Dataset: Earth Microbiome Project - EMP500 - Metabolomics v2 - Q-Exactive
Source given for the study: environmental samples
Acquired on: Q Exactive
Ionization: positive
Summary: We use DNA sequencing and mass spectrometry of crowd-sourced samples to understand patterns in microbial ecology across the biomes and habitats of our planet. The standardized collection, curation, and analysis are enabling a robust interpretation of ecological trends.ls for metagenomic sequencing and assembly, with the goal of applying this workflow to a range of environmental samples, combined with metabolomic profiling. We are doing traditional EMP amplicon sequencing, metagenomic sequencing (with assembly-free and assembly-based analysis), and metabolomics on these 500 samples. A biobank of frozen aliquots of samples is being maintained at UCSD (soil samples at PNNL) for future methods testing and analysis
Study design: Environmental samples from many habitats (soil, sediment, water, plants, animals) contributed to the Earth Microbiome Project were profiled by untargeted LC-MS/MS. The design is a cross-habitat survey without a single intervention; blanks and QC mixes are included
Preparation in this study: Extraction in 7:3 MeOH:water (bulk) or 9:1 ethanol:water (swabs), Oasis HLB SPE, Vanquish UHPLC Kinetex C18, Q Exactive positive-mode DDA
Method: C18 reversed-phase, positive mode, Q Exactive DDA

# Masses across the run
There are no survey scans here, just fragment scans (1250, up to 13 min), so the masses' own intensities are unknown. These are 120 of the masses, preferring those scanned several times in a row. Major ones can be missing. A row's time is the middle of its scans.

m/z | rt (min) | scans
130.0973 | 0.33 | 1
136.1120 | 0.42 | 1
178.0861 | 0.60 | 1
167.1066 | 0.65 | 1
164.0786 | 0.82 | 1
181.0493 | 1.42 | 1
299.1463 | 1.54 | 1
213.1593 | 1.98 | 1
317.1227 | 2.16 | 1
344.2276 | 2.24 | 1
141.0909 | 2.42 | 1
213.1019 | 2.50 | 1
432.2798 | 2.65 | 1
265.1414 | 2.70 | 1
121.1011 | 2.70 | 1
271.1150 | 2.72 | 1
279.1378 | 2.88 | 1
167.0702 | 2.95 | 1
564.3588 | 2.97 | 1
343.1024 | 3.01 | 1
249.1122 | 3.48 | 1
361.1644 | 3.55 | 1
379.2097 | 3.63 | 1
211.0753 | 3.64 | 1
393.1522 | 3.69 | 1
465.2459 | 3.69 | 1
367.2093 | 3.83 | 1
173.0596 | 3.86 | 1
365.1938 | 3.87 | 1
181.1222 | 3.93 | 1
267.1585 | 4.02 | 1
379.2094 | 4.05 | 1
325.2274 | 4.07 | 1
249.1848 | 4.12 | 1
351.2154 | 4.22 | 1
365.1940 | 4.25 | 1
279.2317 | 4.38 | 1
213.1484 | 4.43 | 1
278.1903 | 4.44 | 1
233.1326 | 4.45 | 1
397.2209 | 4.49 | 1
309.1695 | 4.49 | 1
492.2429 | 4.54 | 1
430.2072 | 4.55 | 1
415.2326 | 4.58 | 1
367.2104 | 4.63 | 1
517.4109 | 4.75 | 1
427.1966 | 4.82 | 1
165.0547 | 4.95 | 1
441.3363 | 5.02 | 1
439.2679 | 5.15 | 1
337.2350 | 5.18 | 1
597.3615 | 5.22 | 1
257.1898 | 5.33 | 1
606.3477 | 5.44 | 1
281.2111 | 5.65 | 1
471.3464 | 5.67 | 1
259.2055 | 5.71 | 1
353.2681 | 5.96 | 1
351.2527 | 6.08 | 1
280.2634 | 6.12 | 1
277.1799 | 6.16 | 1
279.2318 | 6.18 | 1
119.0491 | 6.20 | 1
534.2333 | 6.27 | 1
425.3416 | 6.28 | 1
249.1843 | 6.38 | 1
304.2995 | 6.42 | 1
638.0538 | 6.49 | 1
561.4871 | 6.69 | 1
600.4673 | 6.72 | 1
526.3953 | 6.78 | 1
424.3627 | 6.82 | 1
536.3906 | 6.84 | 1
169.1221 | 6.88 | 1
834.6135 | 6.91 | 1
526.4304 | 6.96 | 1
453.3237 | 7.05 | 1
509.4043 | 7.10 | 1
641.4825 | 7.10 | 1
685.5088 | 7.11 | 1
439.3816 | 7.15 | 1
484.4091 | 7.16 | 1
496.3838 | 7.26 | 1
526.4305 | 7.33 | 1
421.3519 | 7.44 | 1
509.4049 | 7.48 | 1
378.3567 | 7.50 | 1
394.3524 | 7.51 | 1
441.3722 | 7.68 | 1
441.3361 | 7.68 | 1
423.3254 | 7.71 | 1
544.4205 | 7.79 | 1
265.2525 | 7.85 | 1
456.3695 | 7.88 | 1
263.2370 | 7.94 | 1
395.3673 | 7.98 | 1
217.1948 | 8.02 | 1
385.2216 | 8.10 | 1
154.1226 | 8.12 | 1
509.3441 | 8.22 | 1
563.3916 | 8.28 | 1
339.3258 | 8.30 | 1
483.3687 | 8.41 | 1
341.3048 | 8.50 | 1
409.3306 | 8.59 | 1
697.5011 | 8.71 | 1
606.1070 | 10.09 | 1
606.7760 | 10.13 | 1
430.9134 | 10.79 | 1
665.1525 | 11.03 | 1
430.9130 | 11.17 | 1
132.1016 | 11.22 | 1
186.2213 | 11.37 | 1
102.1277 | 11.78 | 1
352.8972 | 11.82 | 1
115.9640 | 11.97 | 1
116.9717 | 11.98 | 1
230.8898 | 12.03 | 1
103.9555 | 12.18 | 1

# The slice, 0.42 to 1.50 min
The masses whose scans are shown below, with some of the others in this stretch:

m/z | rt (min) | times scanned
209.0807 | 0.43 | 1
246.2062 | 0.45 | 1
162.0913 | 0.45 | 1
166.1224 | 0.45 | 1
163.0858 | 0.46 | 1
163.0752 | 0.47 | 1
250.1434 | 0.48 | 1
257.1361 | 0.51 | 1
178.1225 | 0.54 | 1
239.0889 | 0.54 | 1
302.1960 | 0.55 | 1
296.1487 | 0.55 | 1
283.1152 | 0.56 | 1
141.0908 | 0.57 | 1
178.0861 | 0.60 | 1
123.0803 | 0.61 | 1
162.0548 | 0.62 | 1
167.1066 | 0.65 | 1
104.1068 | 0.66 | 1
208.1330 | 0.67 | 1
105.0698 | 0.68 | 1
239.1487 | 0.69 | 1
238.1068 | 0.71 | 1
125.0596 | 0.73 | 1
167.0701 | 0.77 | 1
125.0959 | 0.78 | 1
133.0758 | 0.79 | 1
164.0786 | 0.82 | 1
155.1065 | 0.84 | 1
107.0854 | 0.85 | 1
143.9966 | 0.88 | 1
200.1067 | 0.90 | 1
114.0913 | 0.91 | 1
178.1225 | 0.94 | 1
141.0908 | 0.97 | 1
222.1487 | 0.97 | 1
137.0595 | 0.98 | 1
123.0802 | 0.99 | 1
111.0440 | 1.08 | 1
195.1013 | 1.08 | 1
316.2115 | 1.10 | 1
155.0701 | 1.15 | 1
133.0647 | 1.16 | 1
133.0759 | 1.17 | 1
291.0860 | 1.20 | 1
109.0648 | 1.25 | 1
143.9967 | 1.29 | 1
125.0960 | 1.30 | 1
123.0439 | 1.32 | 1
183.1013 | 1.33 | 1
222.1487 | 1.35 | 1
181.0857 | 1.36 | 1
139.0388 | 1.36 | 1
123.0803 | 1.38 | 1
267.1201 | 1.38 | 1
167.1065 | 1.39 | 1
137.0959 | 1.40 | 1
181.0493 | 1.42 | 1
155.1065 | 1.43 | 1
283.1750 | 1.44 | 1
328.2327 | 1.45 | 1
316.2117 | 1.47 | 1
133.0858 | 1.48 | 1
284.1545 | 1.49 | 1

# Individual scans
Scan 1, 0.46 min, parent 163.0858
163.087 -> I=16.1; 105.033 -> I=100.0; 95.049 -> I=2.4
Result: Likely formula C9H10N2O ([M+H]+, ion C9H11N2O+). (p = 0.81).
Annotated peaks:
105.033 C7H5O+ (loss of C2H6N2)
163.087 C9H11N2O+ (precursor)

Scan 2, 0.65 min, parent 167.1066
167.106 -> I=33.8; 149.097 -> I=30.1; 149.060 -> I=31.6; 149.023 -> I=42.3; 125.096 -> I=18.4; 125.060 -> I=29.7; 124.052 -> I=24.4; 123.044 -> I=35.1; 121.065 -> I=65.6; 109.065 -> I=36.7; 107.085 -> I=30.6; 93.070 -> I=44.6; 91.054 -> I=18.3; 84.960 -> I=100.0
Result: Likely formula C10H14O2 ([M+H]+, ion C10H15O2+). (p = 0.82).
Annotated peaks:
91.054 C7H7+ (loss of C3H8O2)
93.070 C7H9+ (loss of C3H6O2)
107.085 C8H11+ (loss of C2H4O2)
109.065 C7H9O+ (loss of C3H6O)
121.065 C8H9O+ (loss of C2H6O)
123.044 C7H7O2+ (loss of C3H8)
124.052 C7H8O2+•
125.060 C7H9O2+ (loss of C3H6)
125.096 C8H13O+ (loss of C2H2O)
149.097 C10H13O+ (loss of H2O)
167.106 C10H15O2+ (precursor)
Chance of each structure for C10H14O2 [M+H]+:
Camphorquinone, CC12CCC(C(=O)C1=O)C2(C)C (0.32)
Nepetalactone, CC1=COC(=O)C2C(C)CCC12 (0.30)
Oxocamphor, CC1(C)C2CCC1(C=O)C(=O)C2 (0.07)
something else (0.31)

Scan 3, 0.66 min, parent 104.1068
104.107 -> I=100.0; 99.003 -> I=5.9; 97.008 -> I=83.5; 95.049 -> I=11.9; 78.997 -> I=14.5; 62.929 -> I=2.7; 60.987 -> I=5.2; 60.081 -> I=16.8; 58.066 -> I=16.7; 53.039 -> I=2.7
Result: Composition C5H14NO+; not identified further.

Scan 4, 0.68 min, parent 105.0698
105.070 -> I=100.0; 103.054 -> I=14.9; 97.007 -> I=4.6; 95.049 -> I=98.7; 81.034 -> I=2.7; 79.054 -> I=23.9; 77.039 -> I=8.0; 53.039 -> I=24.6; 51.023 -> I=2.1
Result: Composition C8H9+; not identified further.

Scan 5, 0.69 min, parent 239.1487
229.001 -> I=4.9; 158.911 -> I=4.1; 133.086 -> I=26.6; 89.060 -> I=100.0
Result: Tentatively pentaethylene glycol, OCCOCCOCCOCCOCCO (C10H22O6, [M+H]+). (p = 0.58).
Annotated peaks:
89.060 C4H9O2+
133.086 C6H13O3+
Chance of each structure for C10H22O6 [M+H]+:
pentaethylene glycol, OCCOCCOCCOCCOCCO (0.58)
something else (0.42)

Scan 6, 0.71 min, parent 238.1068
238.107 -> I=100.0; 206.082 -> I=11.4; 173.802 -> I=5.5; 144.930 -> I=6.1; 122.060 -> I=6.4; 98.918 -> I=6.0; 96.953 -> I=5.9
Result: Tentative composition C12H16NO4+. This scan alone may not settle the call.

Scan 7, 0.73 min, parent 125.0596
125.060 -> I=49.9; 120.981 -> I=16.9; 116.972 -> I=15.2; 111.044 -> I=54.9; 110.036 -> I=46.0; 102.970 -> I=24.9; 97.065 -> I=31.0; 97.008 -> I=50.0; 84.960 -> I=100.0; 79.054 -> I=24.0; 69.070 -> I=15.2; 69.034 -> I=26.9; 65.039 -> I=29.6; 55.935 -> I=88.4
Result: Composition C7H9O2+; not identified further.

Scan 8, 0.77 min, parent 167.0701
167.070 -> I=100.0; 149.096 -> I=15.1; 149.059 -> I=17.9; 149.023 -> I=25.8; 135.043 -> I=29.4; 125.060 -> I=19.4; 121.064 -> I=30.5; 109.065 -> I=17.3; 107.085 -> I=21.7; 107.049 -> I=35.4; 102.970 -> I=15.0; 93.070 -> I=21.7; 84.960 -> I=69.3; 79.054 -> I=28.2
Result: Composition C9H11O3+; not identified further. (p = 1.00).
Annotated peaks:
79.054 C6H7+ (loss of C3H4O3)
93.070 C7H9+ (loss of C2H2O3)
107.049 C7H7O+ (loss of C2H4O2)
109.065 C7H9O+ (loss of C2H2O2)
121.064 C8H9O+ (loss of CH2O2)
125.060 C7H9O2+ (loss of C2H2O)
135.043 C8H7O2+ (loss of CH4O)
149.059 C9H9O2+ (loss of H2O)
167.070 C9H11O3+ (precursor)

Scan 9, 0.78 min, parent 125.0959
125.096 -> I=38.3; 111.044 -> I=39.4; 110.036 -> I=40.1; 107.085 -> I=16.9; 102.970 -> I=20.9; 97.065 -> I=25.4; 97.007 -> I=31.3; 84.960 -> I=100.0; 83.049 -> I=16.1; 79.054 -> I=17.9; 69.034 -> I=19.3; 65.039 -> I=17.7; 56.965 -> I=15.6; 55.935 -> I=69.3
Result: Tentative composition C8H13O+. Some main peaks are unassigned, so the spectrum may be mixed.

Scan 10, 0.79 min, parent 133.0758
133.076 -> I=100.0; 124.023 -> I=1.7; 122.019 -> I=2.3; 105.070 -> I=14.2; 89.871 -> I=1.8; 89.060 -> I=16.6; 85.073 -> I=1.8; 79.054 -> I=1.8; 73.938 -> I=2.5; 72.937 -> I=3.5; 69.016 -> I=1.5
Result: Composition C8H9N2+; not identified further. This scan alone may not settle the call.

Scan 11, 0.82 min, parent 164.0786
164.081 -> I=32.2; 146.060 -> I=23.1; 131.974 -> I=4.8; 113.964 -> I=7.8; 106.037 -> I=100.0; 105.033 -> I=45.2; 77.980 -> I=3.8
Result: Composition C10H11O2+; not identified further. The selected precursor is its M+1 isotope peak.

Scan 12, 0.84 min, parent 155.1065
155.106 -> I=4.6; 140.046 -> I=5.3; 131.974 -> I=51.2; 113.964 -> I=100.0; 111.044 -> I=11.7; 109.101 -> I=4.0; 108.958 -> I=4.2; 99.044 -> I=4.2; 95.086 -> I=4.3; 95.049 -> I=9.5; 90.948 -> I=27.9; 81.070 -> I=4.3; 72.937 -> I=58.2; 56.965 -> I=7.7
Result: Likely formula C9H14O2 ([M+H]+, ion C9H15O2+). Some main peaks are unassigned, so the spectrum may be mixed.

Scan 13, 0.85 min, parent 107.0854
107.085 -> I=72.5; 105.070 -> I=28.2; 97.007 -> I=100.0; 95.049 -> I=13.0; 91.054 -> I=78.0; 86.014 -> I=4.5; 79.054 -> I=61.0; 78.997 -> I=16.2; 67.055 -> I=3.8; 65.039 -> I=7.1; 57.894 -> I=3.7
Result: Composition C8H11+; not identified further.

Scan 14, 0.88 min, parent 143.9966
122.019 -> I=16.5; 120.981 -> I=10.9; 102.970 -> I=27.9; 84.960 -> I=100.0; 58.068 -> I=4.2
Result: Reads as inorganic or metal-containing ion. (p = 0.80)

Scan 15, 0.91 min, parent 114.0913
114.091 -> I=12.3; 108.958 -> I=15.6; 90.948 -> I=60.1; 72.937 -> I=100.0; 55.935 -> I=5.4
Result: Tentative composition C6H12NO+. Some main peaks are unassigned, so the spectrum may be mixed.

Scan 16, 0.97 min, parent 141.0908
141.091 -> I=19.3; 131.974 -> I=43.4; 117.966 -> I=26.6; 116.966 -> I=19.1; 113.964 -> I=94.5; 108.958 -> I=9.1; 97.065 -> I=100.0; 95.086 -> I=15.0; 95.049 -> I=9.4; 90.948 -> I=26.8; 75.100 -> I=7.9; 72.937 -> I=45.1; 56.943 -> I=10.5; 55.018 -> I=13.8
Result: Composition C8H13O2+; not identified further. Some main peaks are unassigned, so the spectrum may be mixed.

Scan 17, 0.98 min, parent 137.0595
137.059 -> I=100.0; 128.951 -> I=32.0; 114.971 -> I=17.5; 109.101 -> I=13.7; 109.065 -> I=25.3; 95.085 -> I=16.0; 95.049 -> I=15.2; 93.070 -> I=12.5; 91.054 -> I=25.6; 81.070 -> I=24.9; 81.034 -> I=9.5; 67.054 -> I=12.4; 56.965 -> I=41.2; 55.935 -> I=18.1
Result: Composition C8H9O2+; not identified further.

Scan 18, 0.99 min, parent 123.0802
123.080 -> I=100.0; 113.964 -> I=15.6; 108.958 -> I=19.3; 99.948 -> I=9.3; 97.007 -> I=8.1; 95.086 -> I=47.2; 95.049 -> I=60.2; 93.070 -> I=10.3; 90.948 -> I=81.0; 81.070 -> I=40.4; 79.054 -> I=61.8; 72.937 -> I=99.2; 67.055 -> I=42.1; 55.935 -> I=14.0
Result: Likely formula C8H10O ([M+H]+, ion C8H11O+). (p = 0.84).
Annotated peaks:
67.055 C5H7+ (loss of C3H4O)
79.054 C6H7+ (loss of C2H4O)
81.070 C6H9+ (loss of C2H2O)
93.070 C7H9+ (loss of CH2O)
95.049 C6H7O+ (loss of C2H4)
95.086 C7H11+ (loss of CO)
123.080 C8H11O+ (precursor)
Chance of each structure for C8H10O [M+H]+:
2-Methylbenzyl alcohol, Cc1ccccc1CO (0.05)
3-methylbenzyl alcohol, Cc1cccc(CO)c1 (0.04)
4-Ethylphenol, CCc1ccc(O)cc1 (0.04)
1-Phenylethanol, CC(O)c1ccccc1 (0.04)
4-Methylbenzyl alcohol, Cc1ccc(CO)cc1 (0.03)
something else (0.80)

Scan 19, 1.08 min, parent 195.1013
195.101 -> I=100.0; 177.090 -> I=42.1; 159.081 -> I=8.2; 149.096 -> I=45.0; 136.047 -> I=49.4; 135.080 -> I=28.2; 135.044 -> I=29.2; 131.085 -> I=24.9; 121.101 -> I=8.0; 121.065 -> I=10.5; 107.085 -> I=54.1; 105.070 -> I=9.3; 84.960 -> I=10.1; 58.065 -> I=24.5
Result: Likely formula C11H14O3 ([M+H]+, ion C11H15O3+). (p = 0.89).
Annotated peaks:
105.070 C8H9+ (loss of C3H6O3)
107.085 C8H11+ (loss of C3H4O3)
121.065 C8H9O+ (loss of C3H6O2)
121.101 C9H13+ (loss of C2H2O3)
131.085 C10H11+ (loss of CH2O2 + H2O)
135.044 C8H7O2+ (loss of C3H8O)
135.080 C9H11O+ (loss of C2H4O2)
149.096 C10H13O+ (loss of CH2O2)
159.081 C11H11O+ (loss of 2 H2O)
177.090 C11H13O2+ (loss of H2O)
195.101 C11H15O3+ (precursor)
Chance of each structure for C11H14O3 [M+H]+:
Galiellalactone, CC1C=C2C(=O)OC3CCC(C1)C23O (0.19)
Dehydrololiolide, (R)-, CC1(C)CC(=O)CC2(C)OC(=O)C=C12 (0.06)
4a,5-dimethyl-4,5,6,7-tetrahydroisochromene-1,3-dione, CC1CCC=C2C(=O)OC(=O)CC21C (0.04)
8-methyl-2-oxatricyclo[6.3.0.01,5]undecane-3,9-dione, CC12CCC3CC(=O)OC31CCC2=O (0.03)
something else (0.68)

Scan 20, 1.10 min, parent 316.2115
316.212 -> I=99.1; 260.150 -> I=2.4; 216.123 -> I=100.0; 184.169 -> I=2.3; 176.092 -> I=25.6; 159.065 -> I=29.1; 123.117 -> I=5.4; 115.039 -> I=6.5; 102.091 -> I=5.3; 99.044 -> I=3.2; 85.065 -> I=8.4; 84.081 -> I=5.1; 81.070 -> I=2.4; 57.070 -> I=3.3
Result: Tentatively COC(=O)CCC(=O)OCCN1C(C)(C)CC(O)CC1(C)C (C16H29NO5, [M+H]+). (p = 0.66).
Annotated peaks:
84.081 C5H10N+
85.065 C5H9O+
102.091 C5H12NO+
115.039 C5H7O3+
123.117 C9H15+
159.065 C7H11O4+
176.092 C7H14NO4+
216.123 C10H18NO4+
316.212 C16H30NO5+ (precursor)
Chance of each structure for C16H29NO5 [M+H]+:
COC(=O)CCC(=O)OCCN1C(C)(C)CC(O)CC1(C)C (0.66)
C=C(CC(=O)OC)OOCCN1C(C)(C)CC(O)CC1(C)C (0.06)
COC(=O)CCC(=O)OCCN1C(C)(C)CCC(O)C1(C)C (0.03)
something else (0.25)

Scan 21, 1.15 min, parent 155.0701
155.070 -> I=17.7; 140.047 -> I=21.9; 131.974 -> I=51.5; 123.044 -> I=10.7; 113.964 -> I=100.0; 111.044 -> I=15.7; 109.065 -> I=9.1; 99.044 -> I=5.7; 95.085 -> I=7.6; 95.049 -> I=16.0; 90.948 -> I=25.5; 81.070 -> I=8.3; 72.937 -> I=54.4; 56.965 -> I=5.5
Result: Likely formula C8H10O3 ([M+H]+, ion C8H11O3+). Some main peaks are unassigned, so the spectrum may be mixed.

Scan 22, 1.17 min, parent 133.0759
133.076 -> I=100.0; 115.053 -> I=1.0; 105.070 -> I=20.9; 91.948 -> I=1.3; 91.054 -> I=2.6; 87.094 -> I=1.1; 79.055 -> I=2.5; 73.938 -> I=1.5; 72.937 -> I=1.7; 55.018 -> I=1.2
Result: Likely formula C8H8N2 ([M+H]+, ion C8H9N2+).

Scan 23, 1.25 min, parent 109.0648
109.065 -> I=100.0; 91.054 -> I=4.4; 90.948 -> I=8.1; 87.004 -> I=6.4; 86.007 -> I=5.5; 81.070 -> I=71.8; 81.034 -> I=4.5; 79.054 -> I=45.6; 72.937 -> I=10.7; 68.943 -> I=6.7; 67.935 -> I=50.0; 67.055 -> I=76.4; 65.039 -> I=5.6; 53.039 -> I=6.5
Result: Likely formula C7H8O ([M+H]+, ion C7H9O+). (p = 0.86).
Annotated peaks:
53.039 C4H5+ (loss of C3H4O)
65.039 C5H5+ (loss of C2H4O)
67.055 C5H7+ (loss of C2H2O)
79.054 C6H7+ (loss of CH2O)
81.034 C5H5O+ (loss of C2H4)
81.070 C6H9+ (loss of CO)
91.054 C7H7+ (loss of H2O)
109.065 C7H9O+ (precursor)
Chance of each structure for C7H8O [M+H]+:
Benzyl alcohol, OCc1ccccc1 (0.11)
something else (0.89)

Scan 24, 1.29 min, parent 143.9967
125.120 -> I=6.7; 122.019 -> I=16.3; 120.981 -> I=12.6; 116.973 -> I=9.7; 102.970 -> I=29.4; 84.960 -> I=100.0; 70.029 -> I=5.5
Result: Reads as inorganic or metal-containing ion. (p = 0.80)

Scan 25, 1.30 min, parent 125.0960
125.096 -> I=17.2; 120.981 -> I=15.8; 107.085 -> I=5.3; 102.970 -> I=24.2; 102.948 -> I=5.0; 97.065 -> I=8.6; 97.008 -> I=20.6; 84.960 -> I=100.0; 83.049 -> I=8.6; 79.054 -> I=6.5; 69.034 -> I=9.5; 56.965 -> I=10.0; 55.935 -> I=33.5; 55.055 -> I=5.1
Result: Composition C8H13O+; not identified further. This scan alone may not settle the call. Some main peaks are unassigned, so the spectrum may be mixed.

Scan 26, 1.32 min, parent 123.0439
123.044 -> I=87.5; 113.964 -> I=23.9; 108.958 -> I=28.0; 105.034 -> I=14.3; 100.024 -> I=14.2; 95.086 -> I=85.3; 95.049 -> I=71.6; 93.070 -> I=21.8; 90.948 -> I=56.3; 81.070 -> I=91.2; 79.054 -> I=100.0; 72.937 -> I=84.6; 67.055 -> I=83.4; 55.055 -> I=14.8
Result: Likely formula C7H6O2 ([M+H]+, ion C7H7O2+).

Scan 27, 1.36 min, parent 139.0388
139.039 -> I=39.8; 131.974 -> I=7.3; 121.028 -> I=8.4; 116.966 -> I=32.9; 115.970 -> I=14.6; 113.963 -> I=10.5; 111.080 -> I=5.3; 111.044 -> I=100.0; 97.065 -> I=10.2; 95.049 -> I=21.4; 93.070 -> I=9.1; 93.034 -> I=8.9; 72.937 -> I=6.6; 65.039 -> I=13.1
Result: Likely formula C7H6O3 ([M+H]+, ion C7H7O3+). (p = 0.84).
Annotated peaks:
65.039 C5H5+ (loss of C2H2O3)
93.034 C6H5O+ (loss of CH2O2)
95.049 C6H7O+ (loss of CO2)
111.044 C6H7O2+ (loss of CO)
121.028 C7H5O2+ (loss of H2O)
139.039 C7H7O3+ (precursor)
Chance of each structure for C7H6O3 [M+H]+:
3,4-Dihydroxybenzaldehyde, O=Cc1ccc(O)c(O)c1 (0.38)
2,5-Dihydroxybenzaldehyde, O=Cc1cc(O)ccc1O (0.11)
2,3-Dihydroxybenzaldehyde, O=Cc1cccc(O)c1O (0.10)
3,5-Dihydroxybenzaldehyde, O=Cc1cc(O)cc(O)c1 (0.04)
something else (0.37)

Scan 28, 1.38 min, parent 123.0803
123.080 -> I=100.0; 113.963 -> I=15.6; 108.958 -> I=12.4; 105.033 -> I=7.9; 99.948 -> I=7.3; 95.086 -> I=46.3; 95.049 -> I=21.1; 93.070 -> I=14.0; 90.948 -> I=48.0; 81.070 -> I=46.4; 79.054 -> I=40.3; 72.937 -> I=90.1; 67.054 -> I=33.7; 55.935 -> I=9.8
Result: Composition C8H11O+; not identified further. (p = 1.00).
Annotated peaks:
67.054 C5H7+ (loss of C3H4O)
79.054 C6H7+ (loss of C2H4O)
81.070 C6H9+ (loss of C2H2O)
93.070 C7H9+ (loss of CH2O)
95.049 C6H7O+ (loss of C2H4)
95.086 C7H11+ (loss of CO)
123.080 C8H11O+ (precursor)

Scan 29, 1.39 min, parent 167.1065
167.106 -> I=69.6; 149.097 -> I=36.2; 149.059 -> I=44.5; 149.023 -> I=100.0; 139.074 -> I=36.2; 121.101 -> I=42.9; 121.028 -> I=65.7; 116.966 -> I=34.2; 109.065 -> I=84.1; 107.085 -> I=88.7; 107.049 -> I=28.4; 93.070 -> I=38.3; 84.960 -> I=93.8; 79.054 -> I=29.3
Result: Likely formula C10H14O2 ([M+H]+, ion C10H15O2+). (p = 0.82).
Annotated peaks:
79.054 C6H7+ (loss of C4H8O2)
93.070 C7H9+ (loss of C3H6O2)
107.049 C7H7O+ (loss of C3H8O)
107.085 C8H11+ (loss of C2H4O2)
109.065 C7H9O+ (loss of C3H6O)
121.101 C9H13+ (loss of CH2O2)
139.074 C8H11O2+ (loss of C2H4)
149.097 C10H13O+ (loss of H2O)
167.106 C10H15O2+ (precursor)
Chance of each structure for C10H14O2 [M+H]+:
Nepetalactone, CC1=COC(=O)C2C(C)CCC12 (0.32)
7-methyl-4-prop-1-en-2-yl-4,5-dihydro-3H-oxepin-2-one, C=C(C)C1CC=C(C)OC(=O)C1 (0.12)
Oxocamphor, CC1(C)C2CCC1(C=O)C(=O)C2 (0.09)
something else (0.47)

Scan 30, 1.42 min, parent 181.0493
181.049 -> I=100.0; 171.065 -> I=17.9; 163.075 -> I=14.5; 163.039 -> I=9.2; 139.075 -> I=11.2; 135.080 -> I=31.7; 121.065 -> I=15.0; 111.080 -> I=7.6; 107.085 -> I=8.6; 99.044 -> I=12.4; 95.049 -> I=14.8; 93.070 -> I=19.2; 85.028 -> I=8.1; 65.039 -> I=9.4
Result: Composition C9H9O4+; not identified further. (p = 1.00).
Annotated peaks:
65.039 C5H5+
85.028 C4H5O2+ (loss of C5H4O2)
93.070 C7H9+ (loss of C2O4)
95.049 C6H7O+ (loss of C3H2O3)
99.044 C5H7O2+ (loss of C4H2O2)
163.039 C9H7O3+ (loss of H2O)
181.049 C9H9O4+ (precursor)

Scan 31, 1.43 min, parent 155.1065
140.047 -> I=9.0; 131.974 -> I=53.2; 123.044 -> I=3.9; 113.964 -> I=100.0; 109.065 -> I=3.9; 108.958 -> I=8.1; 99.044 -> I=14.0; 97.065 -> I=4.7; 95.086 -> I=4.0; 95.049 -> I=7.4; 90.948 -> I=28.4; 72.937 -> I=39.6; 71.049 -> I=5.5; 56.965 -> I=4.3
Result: Likely formula C9H14O2 ([M+H]+, ion C9H15O2+). Some main peaks are unassigned, so the spectrum may be mixed.

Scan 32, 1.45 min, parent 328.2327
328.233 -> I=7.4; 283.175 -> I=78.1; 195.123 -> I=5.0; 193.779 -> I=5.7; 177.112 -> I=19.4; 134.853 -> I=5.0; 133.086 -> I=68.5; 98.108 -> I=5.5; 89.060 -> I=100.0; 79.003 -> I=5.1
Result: Tentatively CCOCCOCCOCCOCCOCCOCCO (C14H30O7, [M+NH4]+). (p = 0.63). Likely class: Organooxygen compounds.
Annotated peaks:
89.060 C4H9O2+
133.086 C6H13O3+
177.112 C8H17O4+
195.123 C8H19O5+
283.175 C12H27O7+ (loss of C2H7N)
328.233 C14H34NO7+ (precursor)
Chance of each structure for C14H30O7 [M+NH4]+:
CCOCCOCCOCCOCCOCCOCCO (0.63)
something else (0.37)

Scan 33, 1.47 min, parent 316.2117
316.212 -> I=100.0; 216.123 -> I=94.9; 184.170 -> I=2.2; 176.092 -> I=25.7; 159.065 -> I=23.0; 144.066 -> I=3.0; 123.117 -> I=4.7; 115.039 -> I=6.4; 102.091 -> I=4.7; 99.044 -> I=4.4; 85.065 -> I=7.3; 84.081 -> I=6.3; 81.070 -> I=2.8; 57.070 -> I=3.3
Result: Tentatively COC(=O)CCC(=O)OCCN1C(C)(C)CC(O)CC1(C)C (C16H29NO5, [M+H]+). (p = 0.66).
Annotated peaks:
84.081 C5H10N+
85.065 C5H9O+
99.044 C5H7O2+
102.091 C5H12NO+
115.039 C5H7O3+
123.117 C9H15+
159.065 C7H11O4+
176.092 C7H14NO4+
216.123 C10H18NO4+
316.212 C16H30NO5+ (precursor)
Chance of each structure for C16H29NO5 [M+H]+:
COC(=O)CCC(=O)OCCN1C(C)(C)CC(O)CC1(C)C (0.66)
C=C(CC(=O)OC)OOCCN1C(C)(C)CC(O)CC1(C)C (0.06)
COC(=O)CCC(=O)OCCN1C(C)(C)CCC(O)C1(C)C (0.03)
something else (0.25)

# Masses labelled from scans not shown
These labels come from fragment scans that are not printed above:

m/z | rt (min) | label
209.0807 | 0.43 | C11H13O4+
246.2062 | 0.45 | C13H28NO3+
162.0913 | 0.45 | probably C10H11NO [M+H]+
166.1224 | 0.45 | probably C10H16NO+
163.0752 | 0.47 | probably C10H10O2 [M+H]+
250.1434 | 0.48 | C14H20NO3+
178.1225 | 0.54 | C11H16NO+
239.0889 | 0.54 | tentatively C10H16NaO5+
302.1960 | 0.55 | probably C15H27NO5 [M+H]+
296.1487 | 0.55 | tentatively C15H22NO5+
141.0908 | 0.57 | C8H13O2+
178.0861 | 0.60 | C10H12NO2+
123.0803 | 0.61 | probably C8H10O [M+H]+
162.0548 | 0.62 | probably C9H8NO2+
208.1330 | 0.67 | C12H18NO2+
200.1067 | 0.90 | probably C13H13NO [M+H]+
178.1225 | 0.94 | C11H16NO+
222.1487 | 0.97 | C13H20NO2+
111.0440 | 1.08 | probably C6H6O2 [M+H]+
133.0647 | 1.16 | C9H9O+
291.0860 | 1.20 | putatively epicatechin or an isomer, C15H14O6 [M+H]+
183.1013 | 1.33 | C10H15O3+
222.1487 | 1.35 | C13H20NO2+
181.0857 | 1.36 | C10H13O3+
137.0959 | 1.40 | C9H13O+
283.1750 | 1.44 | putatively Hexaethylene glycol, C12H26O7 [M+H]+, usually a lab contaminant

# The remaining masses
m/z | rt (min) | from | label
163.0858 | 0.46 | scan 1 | probably C9H10N2O [M+H]+
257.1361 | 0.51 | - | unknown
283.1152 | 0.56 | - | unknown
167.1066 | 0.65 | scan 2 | probably C10H14O2 [M+H]+
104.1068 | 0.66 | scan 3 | probably C5H14NO+
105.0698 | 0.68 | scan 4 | probably C8H9+
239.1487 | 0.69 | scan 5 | tentatively pentaethylene glycol, C10H22O6 [M+H]+, usually a lab contaminant
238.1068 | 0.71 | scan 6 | tentatively C12H16NO4+
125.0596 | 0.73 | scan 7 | probably C7H9O2+
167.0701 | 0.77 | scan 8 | C9H11O3+
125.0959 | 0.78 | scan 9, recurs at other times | tentatively C8H13O+ (the spectrum may be mixed) (perhaps background, or a peak's tail)
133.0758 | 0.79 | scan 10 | probably C8H9N2+
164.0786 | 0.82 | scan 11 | perhaps an isotope peak of C10H11O2+
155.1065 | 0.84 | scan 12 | probably C9H14O2 [M+H]+ (the spectrum may be mixed)
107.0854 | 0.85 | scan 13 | probably C8H11+
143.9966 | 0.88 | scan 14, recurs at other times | probably an inorganic or metal-containing ion (perhaps background, or a peak's tail)
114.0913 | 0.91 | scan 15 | tentatively C6H12NO+ (the spectrum may be mixed)
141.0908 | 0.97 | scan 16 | probably C8H13O2+ (the spectrum may be mixed)
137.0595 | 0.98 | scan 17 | probably C8H9O2+
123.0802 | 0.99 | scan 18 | probably C8H10O [M+H]+
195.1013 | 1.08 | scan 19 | probably C11H14O3 [M+H]+
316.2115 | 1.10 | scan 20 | tentatively COC(=O)CCC(=O)OCCN1C(C)(C)CC(O)CC1(C)C, C16H29NO5 [M+H]+, usually a lab contaminant
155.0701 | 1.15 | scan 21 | probably C8H10O3 [M+H]+ (the spectrum may be mixed)
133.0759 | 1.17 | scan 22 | probably C8H8N2 [M+H]+
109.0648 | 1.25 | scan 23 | probably C7H8O [M+H]+
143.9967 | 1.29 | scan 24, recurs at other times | probably an inorganic or metal-containing ion (perhaps background, or a peak's tail)
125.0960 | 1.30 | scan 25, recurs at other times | probably C8H13O+ (the spectrum may be mixed) (perhaps background, or a peak's tail)
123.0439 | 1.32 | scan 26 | probably C7H6O2 [M+H]+
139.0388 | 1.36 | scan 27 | probably C7H6O3 [M+H]+
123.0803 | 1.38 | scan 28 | C8H11O+
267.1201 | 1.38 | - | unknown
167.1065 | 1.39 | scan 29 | probably C10H14O2 [M+H]+
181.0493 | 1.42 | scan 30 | C9H9O4+
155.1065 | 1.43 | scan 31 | probably C9H14O2 [M+H]+ (the spectrum may be mixed)
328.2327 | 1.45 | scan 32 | tentatively CCOCCOCCOCCOCCOCCOCCO, C14H30O7 [M+NH4]+, usually a lab contaminant
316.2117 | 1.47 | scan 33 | tentatively COC(=O)CCC(=O)OCCN1C(C)(C)CC(O)CC1(C)C, C16H29NO5 [M+H]+, usually a lab contaminant
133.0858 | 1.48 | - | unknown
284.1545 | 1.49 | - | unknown